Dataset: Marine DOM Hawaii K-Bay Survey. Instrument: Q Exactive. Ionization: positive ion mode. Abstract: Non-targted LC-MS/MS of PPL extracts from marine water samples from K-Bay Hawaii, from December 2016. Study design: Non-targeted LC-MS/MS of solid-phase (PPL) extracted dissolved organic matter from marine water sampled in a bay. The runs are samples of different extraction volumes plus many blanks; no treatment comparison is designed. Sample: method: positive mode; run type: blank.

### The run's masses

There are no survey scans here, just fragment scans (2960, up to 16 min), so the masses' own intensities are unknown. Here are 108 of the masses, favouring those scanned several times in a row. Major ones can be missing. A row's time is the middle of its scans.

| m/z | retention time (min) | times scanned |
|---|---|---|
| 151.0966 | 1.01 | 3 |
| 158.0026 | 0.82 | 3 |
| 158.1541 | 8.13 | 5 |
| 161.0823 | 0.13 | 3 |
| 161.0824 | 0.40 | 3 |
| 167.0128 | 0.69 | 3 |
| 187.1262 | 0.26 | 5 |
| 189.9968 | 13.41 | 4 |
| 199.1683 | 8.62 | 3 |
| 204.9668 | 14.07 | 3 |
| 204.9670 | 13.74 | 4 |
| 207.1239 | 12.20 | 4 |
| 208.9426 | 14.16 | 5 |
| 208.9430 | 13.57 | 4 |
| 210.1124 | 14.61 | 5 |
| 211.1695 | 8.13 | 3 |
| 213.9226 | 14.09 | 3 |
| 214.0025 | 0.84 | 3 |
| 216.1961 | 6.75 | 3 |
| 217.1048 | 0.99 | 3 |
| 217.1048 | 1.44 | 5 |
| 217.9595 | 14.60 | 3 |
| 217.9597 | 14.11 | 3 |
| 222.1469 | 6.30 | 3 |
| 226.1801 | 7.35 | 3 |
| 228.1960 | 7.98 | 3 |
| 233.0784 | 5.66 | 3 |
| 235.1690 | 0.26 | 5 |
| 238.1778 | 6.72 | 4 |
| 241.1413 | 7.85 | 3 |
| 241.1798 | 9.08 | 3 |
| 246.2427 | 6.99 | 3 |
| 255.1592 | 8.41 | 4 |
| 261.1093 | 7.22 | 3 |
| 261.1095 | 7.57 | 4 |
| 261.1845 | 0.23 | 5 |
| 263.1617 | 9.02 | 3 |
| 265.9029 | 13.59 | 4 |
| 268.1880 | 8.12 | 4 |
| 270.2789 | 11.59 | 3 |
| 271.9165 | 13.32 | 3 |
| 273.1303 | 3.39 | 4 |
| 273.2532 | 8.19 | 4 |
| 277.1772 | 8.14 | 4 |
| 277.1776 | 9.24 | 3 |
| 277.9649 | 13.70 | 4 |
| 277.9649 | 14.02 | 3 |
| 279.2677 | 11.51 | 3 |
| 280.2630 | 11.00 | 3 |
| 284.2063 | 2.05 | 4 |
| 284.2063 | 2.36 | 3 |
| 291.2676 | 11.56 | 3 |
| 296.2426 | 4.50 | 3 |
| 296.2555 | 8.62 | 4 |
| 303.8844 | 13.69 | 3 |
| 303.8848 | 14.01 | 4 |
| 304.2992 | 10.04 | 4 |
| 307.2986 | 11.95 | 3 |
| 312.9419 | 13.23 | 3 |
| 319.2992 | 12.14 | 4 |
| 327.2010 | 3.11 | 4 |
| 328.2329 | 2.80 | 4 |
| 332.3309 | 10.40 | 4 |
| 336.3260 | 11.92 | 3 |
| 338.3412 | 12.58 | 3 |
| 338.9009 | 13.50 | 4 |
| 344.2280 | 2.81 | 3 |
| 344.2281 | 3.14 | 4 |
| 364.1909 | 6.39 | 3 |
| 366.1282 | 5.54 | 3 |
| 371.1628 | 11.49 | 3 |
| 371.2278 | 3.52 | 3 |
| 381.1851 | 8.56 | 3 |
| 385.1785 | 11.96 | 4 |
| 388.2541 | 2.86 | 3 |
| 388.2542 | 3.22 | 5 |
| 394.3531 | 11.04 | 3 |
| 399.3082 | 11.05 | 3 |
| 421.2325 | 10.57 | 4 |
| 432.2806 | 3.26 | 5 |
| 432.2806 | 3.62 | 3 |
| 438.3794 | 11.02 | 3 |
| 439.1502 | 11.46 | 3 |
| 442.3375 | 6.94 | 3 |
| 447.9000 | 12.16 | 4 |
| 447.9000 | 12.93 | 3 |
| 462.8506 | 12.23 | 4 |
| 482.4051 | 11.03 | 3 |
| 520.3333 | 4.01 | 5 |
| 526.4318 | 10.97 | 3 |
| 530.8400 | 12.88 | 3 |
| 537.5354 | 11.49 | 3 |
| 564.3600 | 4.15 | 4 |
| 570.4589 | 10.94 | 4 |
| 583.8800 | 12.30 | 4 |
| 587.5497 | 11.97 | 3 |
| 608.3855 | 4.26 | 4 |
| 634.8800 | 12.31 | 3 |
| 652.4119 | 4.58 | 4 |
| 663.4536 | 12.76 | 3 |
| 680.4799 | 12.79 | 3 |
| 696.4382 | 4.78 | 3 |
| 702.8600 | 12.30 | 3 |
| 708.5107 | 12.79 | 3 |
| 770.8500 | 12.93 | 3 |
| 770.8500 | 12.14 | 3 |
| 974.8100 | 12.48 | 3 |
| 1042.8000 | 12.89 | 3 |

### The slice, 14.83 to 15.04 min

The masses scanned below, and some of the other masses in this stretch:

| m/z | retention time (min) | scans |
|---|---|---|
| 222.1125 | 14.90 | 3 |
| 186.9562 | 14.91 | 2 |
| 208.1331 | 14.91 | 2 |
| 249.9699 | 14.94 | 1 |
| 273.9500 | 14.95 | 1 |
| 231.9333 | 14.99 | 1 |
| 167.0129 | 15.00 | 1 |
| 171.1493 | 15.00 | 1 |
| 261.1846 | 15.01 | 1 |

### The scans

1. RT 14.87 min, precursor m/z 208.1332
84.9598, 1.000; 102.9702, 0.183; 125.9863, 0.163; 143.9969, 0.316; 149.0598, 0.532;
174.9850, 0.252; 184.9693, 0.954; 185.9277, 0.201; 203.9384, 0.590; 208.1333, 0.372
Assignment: Best ion formula, uncertain: C12H18NO2+. This scan alone may not settle the call. Much of the strong signal is not assigned to this ion.

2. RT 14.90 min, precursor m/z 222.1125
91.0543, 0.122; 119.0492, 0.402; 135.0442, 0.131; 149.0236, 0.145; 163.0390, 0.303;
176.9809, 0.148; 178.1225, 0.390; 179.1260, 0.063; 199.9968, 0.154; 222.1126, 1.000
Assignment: Best ion formula, uncertain: C12H16NO3+.
Assigned peaks:
- 91.0543 = C7H7+
- 119.0492 = C8H7O+
- 135.0442 = C8H7O2+ (C4H9NO lost)
- 149.0236 = C8H5O3+ (C4H11N lost)
- 163.0390 = C9H7O3+ (C3H9N lost)
- 178.1225 = C11H16NO+ (CO2 lost)
- 222.1126 = C12H16NO3+ (precursor)

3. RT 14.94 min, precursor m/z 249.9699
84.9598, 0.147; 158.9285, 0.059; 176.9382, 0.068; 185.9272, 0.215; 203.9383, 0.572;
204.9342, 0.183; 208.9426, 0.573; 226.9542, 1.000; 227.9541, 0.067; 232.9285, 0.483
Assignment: Reads as inorganic or metal-containing ion.

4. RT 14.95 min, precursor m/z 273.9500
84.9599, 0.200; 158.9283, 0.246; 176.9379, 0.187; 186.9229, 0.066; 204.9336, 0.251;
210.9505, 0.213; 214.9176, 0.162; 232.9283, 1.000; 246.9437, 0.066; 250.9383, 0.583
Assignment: Reads as inorganic or metal-containing ion.

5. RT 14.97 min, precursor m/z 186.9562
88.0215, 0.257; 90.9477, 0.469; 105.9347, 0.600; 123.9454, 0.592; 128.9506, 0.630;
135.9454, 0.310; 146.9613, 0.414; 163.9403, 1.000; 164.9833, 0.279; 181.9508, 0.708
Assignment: Reads as inorganic or metal-containing ion.

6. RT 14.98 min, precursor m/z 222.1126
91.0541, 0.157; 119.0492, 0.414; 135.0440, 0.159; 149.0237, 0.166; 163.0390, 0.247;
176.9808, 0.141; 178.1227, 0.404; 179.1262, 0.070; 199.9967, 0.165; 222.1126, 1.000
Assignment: Best ion formula, uncertain: C12H16NO3+.
Assigned peaks:
- 91.0541 = C7H7+
- 119.0492 = C8H7O+
- 135.0440 = C8H7O2+ (C4H9NO lost)
- 149.0237 = C8H5O3+ (C4H11N lost)
- 163.0390 = C9H7O3+ (C3H9N lost)
- 178.1227 = C11H16NO+ (CO2 lost)
- 222.1126 = C12H16NO3+ (precursor)

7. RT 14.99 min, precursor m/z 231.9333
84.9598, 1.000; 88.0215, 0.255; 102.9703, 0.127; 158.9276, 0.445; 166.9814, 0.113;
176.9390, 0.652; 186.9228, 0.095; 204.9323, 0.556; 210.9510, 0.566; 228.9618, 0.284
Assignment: Reads as inorganic or metal-containing ion.

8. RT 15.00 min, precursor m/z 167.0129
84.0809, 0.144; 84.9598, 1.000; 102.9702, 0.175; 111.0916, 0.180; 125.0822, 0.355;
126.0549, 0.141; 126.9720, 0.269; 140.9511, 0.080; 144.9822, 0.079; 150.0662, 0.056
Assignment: Reads as inorganic or metal-containing ion.

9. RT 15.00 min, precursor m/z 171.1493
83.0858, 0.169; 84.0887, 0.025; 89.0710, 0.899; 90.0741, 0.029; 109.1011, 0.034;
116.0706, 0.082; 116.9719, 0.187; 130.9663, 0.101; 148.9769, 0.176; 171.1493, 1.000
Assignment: C9H19N2O+; most likely C9H18N2O as [M+H]+. No structure assigned.
Assigned peaks:
- 83.0858 = C6H11+ (C3H8N2O lost)
- 89.0710 = C3H9N2O+ (C6H10 lost)
- 171.1493 = C9H19N2O+ (precursor)

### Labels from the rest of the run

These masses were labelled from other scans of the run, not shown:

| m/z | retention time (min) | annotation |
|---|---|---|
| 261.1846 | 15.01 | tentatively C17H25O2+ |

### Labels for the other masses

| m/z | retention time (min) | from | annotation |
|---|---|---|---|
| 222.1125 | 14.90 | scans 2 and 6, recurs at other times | tentatively C12H16NO3+ (perhaps background, or a peak's tail) |
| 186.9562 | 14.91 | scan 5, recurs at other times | probably an inorganic or metal-containing ion (perhaps background, or a peak's tail) |
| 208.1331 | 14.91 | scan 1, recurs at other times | tentatively C12H18NO2+ (the spectrum may be mixed) (perhaps background, or a peak's tail) |
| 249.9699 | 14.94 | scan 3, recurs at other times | probably an inorganic or metal-containing ion (perhaps background, or a peak's tail) |
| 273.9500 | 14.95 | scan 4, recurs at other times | probably an inorganic or metal-containing ion (perhaps background, or a peak's tail) |
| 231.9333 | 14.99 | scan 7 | probably an inorganic or metal-containing ion |
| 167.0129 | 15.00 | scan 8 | probably an inorganic or metal-containing ion |
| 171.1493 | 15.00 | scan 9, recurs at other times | probably C9H18N2O [M+H]+ (perhaps background, or a peak's tail) |